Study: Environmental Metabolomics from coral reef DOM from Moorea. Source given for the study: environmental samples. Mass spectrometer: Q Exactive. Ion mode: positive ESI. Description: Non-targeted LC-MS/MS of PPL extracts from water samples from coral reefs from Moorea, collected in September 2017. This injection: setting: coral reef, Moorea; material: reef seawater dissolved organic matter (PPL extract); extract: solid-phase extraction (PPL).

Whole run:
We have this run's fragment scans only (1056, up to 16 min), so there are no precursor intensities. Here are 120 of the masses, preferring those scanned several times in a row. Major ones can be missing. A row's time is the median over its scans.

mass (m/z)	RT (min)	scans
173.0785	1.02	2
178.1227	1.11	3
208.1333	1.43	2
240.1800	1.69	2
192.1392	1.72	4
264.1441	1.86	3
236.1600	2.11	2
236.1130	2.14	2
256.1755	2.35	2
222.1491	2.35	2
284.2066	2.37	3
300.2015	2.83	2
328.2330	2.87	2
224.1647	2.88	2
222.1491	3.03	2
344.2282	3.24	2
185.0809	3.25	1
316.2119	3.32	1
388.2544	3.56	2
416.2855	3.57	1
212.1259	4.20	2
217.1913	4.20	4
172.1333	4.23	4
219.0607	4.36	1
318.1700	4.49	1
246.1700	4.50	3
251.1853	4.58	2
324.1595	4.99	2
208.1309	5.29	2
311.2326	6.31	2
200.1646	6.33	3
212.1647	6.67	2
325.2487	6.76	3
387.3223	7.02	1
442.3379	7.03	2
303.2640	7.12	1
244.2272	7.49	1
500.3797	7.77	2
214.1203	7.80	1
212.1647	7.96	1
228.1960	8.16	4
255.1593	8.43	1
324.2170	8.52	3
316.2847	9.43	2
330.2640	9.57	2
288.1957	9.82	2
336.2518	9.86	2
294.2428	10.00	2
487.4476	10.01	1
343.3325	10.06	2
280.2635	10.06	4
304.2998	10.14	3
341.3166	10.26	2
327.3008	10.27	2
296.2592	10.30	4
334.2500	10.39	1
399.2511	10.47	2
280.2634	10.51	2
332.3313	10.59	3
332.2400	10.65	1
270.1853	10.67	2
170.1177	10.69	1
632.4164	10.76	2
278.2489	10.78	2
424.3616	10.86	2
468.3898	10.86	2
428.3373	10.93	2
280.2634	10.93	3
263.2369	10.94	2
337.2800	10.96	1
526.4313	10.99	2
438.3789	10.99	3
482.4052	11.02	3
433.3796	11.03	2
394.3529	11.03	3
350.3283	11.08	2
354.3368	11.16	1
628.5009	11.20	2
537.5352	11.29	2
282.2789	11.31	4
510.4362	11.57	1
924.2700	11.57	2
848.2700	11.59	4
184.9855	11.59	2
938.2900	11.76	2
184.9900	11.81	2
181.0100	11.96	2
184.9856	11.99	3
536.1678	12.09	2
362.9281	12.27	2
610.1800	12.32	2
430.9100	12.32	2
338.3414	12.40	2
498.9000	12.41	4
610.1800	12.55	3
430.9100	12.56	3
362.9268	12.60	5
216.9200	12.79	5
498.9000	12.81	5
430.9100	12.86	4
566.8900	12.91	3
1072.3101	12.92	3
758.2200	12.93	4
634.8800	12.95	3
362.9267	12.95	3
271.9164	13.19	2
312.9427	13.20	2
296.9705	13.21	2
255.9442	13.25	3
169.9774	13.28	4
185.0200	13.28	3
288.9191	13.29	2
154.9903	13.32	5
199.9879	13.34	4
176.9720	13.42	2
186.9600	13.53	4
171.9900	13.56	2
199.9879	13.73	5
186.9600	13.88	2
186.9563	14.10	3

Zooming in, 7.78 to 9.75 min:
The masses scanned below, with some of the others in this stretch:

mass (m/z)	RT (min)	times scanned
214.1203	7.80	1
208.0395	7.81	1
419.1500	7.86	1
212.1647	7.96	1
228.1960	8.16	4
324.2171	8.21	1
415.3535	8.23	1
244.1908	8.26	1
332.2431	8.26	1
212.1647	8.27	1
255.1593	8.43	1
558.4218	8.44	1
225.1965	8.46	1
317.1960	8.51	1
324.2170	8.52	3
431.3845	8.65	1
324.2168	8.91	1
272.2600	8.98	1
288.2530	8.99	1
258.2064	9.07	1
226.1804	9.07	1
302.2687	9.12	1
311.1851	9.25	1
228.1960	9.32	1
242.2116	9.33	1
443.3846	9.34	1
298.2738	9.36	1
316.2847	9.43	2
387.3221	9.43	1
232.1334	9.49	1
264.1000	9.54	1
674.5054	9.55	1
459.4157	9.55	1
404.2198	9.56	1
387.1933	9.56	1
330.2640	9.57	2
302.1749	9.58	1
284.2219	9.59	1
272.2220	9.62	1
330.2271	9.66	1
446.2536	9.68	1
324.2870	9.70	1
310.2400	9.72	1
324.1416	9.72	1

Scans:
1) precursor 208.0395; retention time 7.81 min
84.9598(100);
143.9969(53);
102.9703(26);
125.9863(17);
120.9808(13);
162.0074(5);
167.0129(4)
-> Reads as calcium adduct ion (CaC7H10N3O2+). Estimated probability 0.80.

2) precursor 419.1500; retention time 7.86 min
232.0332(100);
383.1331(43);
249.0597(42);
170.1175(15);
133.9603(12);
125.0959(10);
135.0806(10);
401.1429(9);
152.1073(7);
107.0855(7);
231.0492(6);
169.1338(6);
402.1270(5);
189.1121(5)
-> Low-mass fragments fit 170.1175 C9H16NO2+, 169.1338 C9H17N2O+, 152.1073 C9H14NO+, 135.0806 C9H11O+, 125.0959 C8H13O+, 107.0855 C8H11+.

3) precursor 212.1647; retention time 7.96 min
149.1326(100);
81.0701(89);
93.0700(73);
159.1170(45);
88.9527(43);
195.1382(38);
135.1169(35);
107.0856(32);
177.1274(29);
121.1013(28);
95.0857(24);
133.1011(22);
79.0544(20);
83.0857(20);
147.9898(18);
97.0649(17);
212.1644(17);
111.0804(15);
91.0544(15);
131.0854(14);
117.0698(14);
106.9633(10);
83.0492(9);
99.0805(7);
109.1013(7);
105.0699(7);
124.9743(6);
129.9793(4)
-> The ion is C12H22NO2+. Estimated probability 1.00.
Fragment ions:
- 212.1644 C12H22NO2+ (precursor)
- 195.1382 C12H19O2+ loss of NH3
- 177.1274 C12H17O+ loss of H2O + NH3
- 159.1170 C12H15+ loss of 2 H2O + NH3
- 149.1326 C11H17+ loss of CH5NO2
- 135.1169 C10H15+ loss of C2H7NO2
- 133.1011 C10H13+
- 131.0854 C10H11+
- 121.1013 C9H13+ loss of C3H9NO2
- 117.0698 C9H9+
- 111.0804 C7H11O+
- 109.1013 C8H13+
- 107.0856 C8H11+
- 105.0699 C8H9+
- 99.0805 C6H11O+
- 97.0649 C6H9O+
- 95.0857 C7H11+
- 93.0700 C7H9+
- 91.0544 C7H7+
- 83.0857 C6H11+
- 83.0492 C5H7O+
- 81.0701 C6H9+
- 79.0544 C6H7+

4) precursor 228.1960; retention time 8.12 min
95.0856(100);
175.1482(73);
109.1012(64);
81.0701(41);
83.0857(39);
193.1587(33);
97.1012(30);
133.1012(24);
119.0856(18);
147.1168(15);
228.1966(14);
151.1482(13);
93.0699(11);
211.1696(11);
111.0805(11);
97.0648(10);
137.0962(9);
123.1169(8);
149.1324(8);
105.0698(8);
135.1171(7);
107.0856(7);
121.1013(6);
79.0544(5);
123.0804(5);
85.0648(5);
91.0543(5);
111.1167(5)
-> The ion is C13H26NO2+. Estimated probability 1.00. Likely class: Fatty Acyls.
Fragment ions:
- 228.1966 C13H26NO2+ (precursor)
- 211.1696 C13H23O2+ loss of NH3
- 193.1587 C13H21O+ loss of H2O + NH3
- 175.1482 C13H19+ loss of 2 H2O + NH3
- 151.1482 C11H19+ loss of C2H7NO2
- 149.1324 C11H17+
- 147.1168 C11H15+
- 135.1171 C10H15+
- 133.1012 C10H13+
- 123.1169 C9H15+
- 123.0804 C8H11O+
- 121.1013 C9H13+
- 119.0856 C9H11+
- 111.1167 C8H15+
- 111.0805 C7H11O+
- 109.1012 C8H13+
- 107.0856 C8H11+
- 105.0698 C8H9+
- 97.1012 C7H13+
- 97.0648 C6H9O+
- 95.0856 C7H11+
- 93.0699 C7H9+
- 91.0543 C7H7+
- 85.0648 C5H9O+
- 83.0857 C6H11+
- 81.0701 C6H9+
- 79.0544 C6H7+

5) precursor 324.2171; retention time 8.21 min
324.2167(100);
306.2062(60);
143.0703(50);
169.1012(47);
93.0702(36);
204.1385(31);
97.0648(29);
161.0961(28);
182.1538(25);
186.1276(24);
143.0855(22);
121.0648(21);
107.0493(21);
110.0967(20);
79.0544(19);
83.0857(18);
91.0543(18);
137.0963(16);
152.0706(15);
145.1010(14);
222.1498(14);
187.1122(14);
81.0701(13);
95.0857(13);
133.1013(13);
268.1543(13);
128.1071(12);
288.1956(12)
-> Likely formula C18H29NO4 ([M+H]+, ion C18H30NO4+). Estimated probability 0.77.
Fragment ions:
- 324.2167 C18H30NO4+ (precursor)
- 306.2062 C18H28NO3+ loss of H2O
- 288.1956 C18H26NO2+ loss of 2 H2O
- 268.1543 C14H22NO4+ loss of C4H8
- 222.1498 C13H20NO2+
- 204.1385 C13H18NO+
- 182.1538 C11H20NO+
- 169.1012 C13H13+
- 161.0961 C11H13O+
- 152.0706 C8H10NO2+
- 145.1010 C11H13+
- 143.0855 C11H11+
- 143.0703 C7H11O3+
- 137.0963 C9H13O+
- 133.1013 C10H13+
- 128.1071 C7H14NO+
- 121.0648 C8H9O+
- 110.0967 C7H12N+
- 107.0493 C7H7O+
- 97.0648 C6H9O+
- 95.0857 C7H11+
- 93.0702 C7H9+
- 91.0543 C7H7+
- 83.0857 C6H11+
- 81.0701 C6H9+
- 79.0544 C6H7+

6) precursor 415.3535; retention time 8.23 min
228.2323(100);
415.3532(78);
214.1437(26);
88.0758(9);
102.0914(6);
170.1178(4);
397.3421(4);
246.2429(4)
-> Ion formula probably C23H47N2O4+. Estimated probability 0.73.
Fragment ions:
- 415.3532 C23H47N2O4+ (precursor)
- 397.3421 C23H45N2O3+ loss of H2O
- 228.2323 C14H30NO+
- 214.1437 C11H20NO3+
- 170.1178 C9H16NO2+
- 102.0914 C5H12NO+
- 88.0758 C4H10NO+

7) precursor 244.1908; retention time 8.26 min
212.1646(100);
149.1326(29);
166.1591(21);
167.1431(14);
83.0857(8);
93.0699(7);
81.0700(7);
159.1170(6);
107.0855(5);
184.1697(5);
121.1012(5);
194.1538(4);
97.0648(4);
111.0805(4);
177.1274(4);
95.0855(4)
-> Likely formula C13H25NO3 ([M+H]+, ion C13H26NO3+). Estimated probability 1.00. Likely class: Fatty Acyls.
Fragment ions:
- 212.1646 C12H22NO2+ loss of CH4O
- 194.1538 C12H20NO+
- 184.1697 C11H22NO+ loss of C2H4O2
- 167.1431 C11H19O+ loss of C2H7NO2
- 166.1591 C11H20N+ loss of C2H6O3
- 159.1170 C12H15+
- 149.1326 C11H17+
- 121.1012 C9H13+
- 107.0855 C8H11+
- 97.0648 C6H9O+
- 93.0699 C7H9+
- 83.0857 C6H11+
- 81.0700 C6H9+

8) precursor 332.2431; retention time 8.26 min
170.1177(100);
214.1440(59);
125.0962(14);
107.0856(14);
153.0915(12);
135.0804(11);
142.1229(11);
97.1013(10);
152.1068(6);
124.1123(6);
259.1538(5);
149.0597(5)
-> Likely formula C17H33NO5 ([M+H]+, ion C17H34NO5+). Estimated probability 0.95. Likely class: Fatty Acyls.
Fragment ions:
- 259.1538 C13H23O5+ loss of C4H11N
- 214.1440 C11H20NO3+
- 170.1177 C9H16NO2+
- 153.0915 C9H13O2+
- 152.1068 C9H14NO+
- 149.0597 C9H9O2+
- 142.1229 C8H16NO+
- 135.0804 C9H11O+
- 125.0962 C8H13O+
- 124.1123 C8H14N+
- 107.0856 C8H11+
- 97.1013 C7H13+
Structure candidates for C17H33NO5 [M+H]+, most likely first:
- 0.21 CCCCOCCOCCOC(=O)CCCCCCCC(N)=O (in silico)
- 0.79 other

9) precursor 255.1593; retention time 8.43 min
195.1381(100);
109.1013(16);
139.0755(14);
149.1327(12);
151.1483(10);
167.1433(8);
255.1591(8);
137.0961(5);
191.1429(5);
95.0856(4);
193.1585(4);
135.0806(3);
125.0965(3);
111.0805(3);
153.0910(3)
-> The ion is C14H23O4+. Estimated probability 0.99.
Fragment ions:
- 255.1591 C14H23O4+ (precursor)
- 195.1381 C12H19O2+ loss of C2H4O2
- 191.1429 C13H19O+ loss of CH2O2 + H2O
- 167.1433 C11H19O+ loss of C3H4O3
- 151.1483 C11H19+
- 149.1327 C11H17+
- 139.0755 C8H11O2+
- 137.0961 C9H13O+
- 109.1013 C8H13+
- 95.0856 C7H11+

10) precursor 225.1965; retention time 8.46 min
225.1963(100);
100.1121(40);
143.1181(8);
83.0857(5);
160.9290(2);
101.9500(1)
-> C13H24N2O, seen as [M+H]+; assigned to Dicyclohexylurea, O=C(NC1CCCCC1)NC1CCCCC1. Estimated probability 0.98. Likely class: Organic carbonic acids and derivatives.
Fragment ions:
- 225.1963 C13H25N2O+ (precursor)
- 143.1181 C7H15N2O+ (*NC(=O)NC1CCCCC1)
- 100.1121 C6H14N+ (*NC1CCCCC1)
- 83.0857 C6H11+ (*C1CCCCC1)
Structure candidates for C13H24N2O [M+H]+, most likely first:
- 0.98 Dicyclohexylurea, O=C(NC1CCCCC1)NC1CCCCC1
- 0.02 other

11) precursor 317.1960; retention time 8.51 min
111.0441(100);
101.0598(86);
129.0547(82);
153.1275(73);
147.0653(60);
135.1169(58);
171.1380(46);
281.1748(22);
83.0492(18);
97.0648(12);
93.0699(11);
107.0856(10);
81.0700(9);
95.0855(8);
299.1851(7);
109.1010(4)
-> Likely formula C16H28O6 ([M+H]+, ion C16H29O6+). Estimated probability 0.97.
Fragment ions:
- 299.1851 C16H27O5+ loss of H2O
- 281.1748 C16H25O4+ loss of 2 H2O
- 171.1380 C10H19O2+
- 153.1275 C10H17O+
- 147.0653 C6H11O4+
- 135.1169 C10H15+
- 129.0547 C6H9O3+
- 111.0441 C6H7O2+
- 109.1010 C8H13+
- 107.0856 C8H11+
- 101.0598 C5H9O2+
- 97.0648 C6H9O+
- 95.0855 C7H11+
- 93.0699 C7H9+
- 83.0492 C5H7O+
- 81.0700 C6H9+

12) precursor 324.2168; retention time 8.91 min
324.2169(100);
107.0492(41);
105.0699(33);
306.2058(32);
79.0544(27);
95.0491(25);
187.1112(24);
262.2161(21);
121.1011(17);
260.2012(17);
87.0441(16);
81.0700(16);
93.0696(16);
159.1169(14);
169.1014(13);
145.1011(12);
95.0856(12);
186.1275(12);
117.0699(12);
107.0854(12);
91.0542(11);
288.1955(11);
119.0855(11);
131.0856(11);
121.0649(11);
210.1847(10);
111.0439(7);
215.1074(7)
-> The ion is C18H30NO4+. Estimated probability 0.96.
Fragment ions:
- 324.2169 C18H30NO4+ (precursor)
- 306.2058 C18H28NO3+ loss of H2O
- 288.1955 C18H26NO2+ loss of 2 H2O
- 262.2161 C17H28NO+ loss of CH2O3
- 260.2012 C17H26NO+ loss of CH2O2 + H2O
- 210.1847 C13H24NO+
- 169.1014 C13H13+
- 159.1169 C12H15+
- 145.1011 C11H13+
- 131.0856 C10H11+
- 121.1011 C9H13+
- 121.0649 C8H9O+
- 119.0855 C9H11+
- 117.0699 C9H9+
- 111.0439 C6H7O2+
- 107.0854 C8H11+
- 107.0492 C7H7O+
- 105.0699 C8H9+
- 95.0856 C7H11+
- 95.0491 C6H7O+
- 93.0696 C7H9+
- 91.0542 C7H7+
- 87.0441 C4H7O2+
- 81.0700 C6H9+
- 79.0544 C6H7+

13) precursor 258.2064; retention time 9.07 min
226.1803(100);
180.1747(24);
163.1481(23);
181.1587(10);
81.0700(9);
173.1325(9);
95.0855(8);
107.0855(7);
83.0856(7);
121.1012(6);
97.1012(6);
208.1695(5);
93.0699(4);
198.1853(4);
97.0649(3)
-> The ion is C14H28NO3+. Estimated probability 1.00. Likely class: Fatty Acyls.
Fragment ions:
- 226.1803 C13H24NO2+ loss of CH4O
- 208.1695 C13H22NO+
- 181.1587 C12H21O+ loss of C2H7NO2
- 180.1747 C12H22N+ loss of C2H6O3
- 173.1325 C13H17+
- 163.1481 C12H19+
- 121.1012 C9H13+
- 107.0855 C8H11+
- 97.1012 C7H13+
- 95.0855 C7H11+
- 93.0699 C7H9+
- 83.0856 C6H11+
- 81.0700 C6H9+

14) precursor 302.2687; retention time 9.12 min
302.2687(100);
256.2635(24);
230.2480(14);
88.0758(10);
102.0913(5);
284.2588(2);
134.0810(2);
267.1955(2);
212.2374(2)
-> Likely formula C17H35NO3 ([M+H]+, ion C17H36NO3+). Estimated probability 0.76. Likely class: Carboxylic acids and derivatives.
Fragment ions:
- 302.2687 C17H36NO3+ (precursor)
- 284.2588 C17H34NO2+ loss of H2O
- 256.2635 C16H34NO+ loss of CH2O2
- 230.2480 C14H32NO+ loss of C3H4O2
- 212.2374 C14H30N+ loss of C3H6O3
- 134.0810 C5H12NO3+
- 102.0913 C5H12NO+
- 88.0758 C4H10NO+
Structure candidates for C17H35NO3 [M+H]+, most likely first:
- 0.28 2-[dodecyl(2-hydroxyethyl)amino]propanoic acid, CCCCCCCCCCCCN(CCO)C(C)C(=O)O
- 0.72 other

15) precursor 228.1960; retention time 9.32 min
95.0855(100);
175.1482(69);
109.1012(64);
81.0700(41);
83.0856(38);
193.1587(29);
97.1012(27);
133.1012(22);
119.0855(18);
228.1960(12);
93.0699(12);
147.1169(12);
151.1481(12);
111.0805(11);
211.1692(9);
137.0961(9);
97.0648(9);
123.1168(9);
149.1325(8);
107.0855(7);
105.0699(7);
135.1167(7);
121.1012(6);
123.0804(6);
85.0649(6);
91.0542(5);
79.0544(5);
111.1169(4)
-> The ion is C13H26NO2+. Estimated probability 1.00. Likely class: Fatty Acyls.
Fragment ions:
- 228.1960 C13H26NO2+ (precursor)
- 211.1692 C13H23O2+ loss of NH3
- 193.1587 C13H21O+ loss of H2O + NH3
- 175.1482 C13H19+ loss of 2 H2O + NH3
- 151.1481 C11H19+ loss of C2H7NO2
- 149.1325 C11H17+
- 147.1169 C11H15+
- 135.1167 C10H15+
- 133.1012 C10H13+
- 123.1168 C9H15+
- 123.0804 C8H11O+
- 121.1012 C9H13+
- 119.0855 C9H11+
- 111.1169 C8H15+
- 111.0805 C7H11O+
- 109.1012 C8H13+
- 107.0855 C8H11+
- 105.0699 C8H9+
- 97.1012 C7H13+
- 97.0648 C6H9O+
- 95.0855 C7H11+
- 93.0699 C7H9+
- 91.0542 C7H7+
- 85.0649 C5H9O+
- 83.0856 C6H11+
- 81.0700 C6H9+
- 79.0544 C6H7+

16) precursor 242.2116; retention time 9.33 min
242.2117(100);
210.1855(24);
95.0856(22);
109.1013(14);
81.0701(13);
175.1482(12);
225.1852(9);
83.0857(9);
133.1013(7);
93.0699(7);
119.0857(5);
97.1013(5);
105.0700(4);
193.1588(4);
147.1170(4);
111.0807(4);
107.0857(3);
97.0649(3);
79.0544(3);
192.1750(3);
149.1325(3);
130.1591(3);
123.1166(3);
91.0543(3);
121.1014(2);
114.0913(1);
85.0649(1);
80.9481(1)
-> The ion is C14H28NO2+. Estimated probability 1.00.
Fragment ions:
- 242.2117 C14H28NO2+ (precursor)
- 225.1852 C14H25O2+ loss of NH3
- 210.1855 C13H24NO+ loss of CH4O
- 193.1588 C13H21O+
- 192.1750 C13H22N+
- 175.1482 C13H19+
- 149.1325 C11H17+
- 147.1170 C11H15+
- 133.1013 C10H13+
- 130.1591 C8H20N+
- 123.1166 C9H15+
- 121.1014 C9H13+
- 119.0857 C9H11+
- 111.0807 C7H11O+
- 109.1013 C8H13+
- 107.0857 C8H11+
- 105.0700 C8H9+
- 97.1013 C7H13+
- 97.0649 C6H9O+
- 95.0856 C7H11+
- 93.0699 C7H9+
- 91.0543 C7H7+
- 83.0857 C6H11+
- 81.0701 C6H9+
- 79.0544 C6H7+

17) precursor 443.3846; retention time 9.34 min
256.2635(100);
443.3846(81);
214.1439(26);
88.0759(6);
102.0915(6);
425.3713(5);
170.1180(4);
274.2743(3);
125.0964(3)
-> Ion formula probably C25H51N2O4+. Estimated probability 0.51.
Fragment ions:
- 443.3846 C25H51N2O4+ (precursor)
- 256.2635 C16H34NO+
- 214.1439 C11H20NO3+
- 170.1180 C9H16NO2+
- 102.0915 C5H12NO+
- 88.0759 C4H10NO+

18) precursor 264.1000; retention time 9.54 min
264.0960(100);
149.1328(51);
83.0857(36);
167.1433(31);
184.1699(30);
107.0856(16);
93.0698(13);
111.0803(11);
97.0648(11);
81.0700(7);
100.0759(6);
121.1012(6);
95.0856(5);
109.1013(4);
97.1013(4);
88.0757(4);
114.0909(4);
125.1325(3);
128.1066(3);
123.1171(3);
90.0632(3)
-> Low-mass fragments fit 125.1325 C9H17+, 123.1171 C9H15+, 121.1012 C9H13+, 111.0803 C7H11O+, 109.1013 C8H13+, 107.0856 C8H11+, 100.0759 C5H10NO+, 97.1013 C7H13+, 97.0648 C6H9O+, 95.0856 C7H11+, 93.0698 C7H9+, 88.0757 C4H10NO+, 83.0857 C6H11+, 81.0700 C6H9+.

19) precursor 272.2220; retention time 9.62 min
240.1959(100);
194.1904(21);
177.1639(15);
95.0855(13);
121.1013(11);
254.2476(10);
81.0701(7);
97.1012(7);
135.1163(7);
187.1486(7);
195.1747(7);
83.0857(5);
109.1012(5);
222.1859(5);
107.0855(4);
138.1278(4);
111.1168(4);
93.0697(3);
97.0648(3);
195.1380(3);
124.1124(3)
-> The ion is C15H30NO3+. Estimated probability 1.00.
Fragment ions:
- 240.1959 C14H26NO2+ loss of CH4O
- 222.1859 C14H24NO+
- 195.1747 C13H23O+ loss of C2H7NO2
- 194.1904 C13H24N+ loss of C2H6O3
- 187.1486 C14H19+
- 177.1639 C13H21+
- 135.1163 C10H15+
- 121.1013 C9H13+
- 109.1012 C8H13+
- 107.0855 C8H11+
- 97.1012 C7H13+
- 95.0855 C7H11+
- 83.0857 C6H11+
- 81.0701 C6H9+

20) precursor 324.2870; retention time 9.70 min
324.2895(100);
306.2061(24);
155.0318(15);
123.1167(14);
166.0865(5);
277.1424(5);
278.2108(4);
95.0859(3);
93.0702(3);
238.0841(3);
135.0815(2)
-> Low-mass fragments fit 123.1167 C9H15+, 95.0859 C7H11+, 93.0702 C7H9+.

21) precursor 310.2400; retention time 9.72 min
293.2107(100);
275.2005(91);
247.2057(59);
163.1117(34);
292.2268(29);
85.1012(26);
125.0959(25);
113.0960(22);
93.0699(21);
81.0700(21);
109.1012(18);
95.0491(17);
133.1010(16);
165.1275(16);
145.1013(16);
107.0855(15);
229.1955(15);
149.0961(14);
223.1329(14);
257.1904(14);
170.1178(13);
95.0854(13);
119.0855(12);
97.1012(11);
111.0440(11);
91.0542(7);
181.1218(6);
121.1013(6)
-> Low-mass fragments fit 109.1012 C8H13+, 107.0855 C8H11+, 97.1012 C7H13+, 95.0854 C7H11+, 95.0491 C6H7O+, 93.0699 C7H9+, 91.0542 C7H7+, 85.1012 C6H13+, 81.0700 C6H9+.

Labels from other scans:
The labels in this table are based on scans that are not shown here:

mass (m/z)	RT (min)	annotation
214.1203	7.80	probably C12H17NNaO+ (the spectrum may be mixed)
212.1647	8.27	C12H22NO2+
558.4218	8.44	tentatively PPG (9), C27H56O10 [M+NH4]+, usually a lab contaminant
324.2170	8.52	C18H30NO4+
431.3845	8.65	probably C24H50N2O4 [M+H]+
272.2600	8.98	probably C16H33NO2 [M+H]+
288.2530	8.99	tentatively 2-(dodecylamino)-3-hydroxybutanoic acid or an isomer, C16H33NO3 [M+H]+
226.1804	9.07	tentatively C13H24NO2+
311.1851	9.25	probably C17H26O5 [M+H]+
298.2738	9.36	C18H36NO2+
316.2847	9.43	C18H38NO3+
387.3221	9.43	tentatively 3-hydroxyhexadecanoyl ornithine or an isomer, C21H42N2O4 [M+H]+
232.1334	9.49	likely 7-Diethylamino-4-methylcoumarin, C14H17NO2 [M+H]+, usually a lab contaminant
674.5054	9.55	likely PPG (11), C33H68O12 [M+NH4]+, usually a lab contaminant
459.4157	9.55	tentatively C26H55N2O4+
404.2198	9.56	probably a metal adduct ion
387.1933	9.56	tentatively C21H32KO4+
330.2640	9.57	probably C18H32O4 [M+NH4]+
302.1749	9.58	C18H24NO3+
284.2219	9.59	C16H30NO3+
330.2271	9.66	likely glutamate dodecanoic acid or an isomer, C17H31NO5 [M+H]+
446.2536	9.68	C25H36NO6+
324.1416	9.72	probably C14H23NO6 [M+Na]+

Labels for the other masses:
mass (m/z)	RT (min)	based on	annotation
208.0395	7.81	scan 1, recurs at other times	probably a calcium adduct ion (perhaps background, or a peak's tail)
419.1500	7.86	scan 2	not assigned
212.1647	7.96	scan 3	C12H22NO2+
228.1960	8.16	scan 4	C13H26NO2+
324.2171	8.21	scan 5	probably C18H29NO4 [M+H]+
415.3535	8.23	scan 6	tentatively C23H47N2O4+
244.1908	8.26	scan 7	probably C13H25NO3 [M+H]+
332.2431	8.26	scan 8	probably C17H33NO5 [M+H]+
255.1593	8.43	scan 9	C14H23O4+
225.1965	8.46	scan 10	Dicyclohexylurea, C13H24N2O [M+H]+, usually a lab contaminant
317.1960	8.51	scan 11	probably C16H28O6 [M+H]+
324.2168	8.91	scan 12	C18H30NO4+
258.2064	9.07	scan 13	C14H28NO3+
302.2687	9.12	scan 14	probably C17H35NO3 [M+H]+
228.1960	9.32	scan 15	C13H26NO2+
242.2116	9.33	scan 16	C14H28NO2+
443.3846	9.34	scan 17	tentatively C25H51N2O4+
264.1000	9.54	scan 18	not assigned
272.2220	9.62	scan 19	C15H30NO3+
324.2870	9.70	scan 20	not assigned
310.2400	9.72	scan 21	not assigned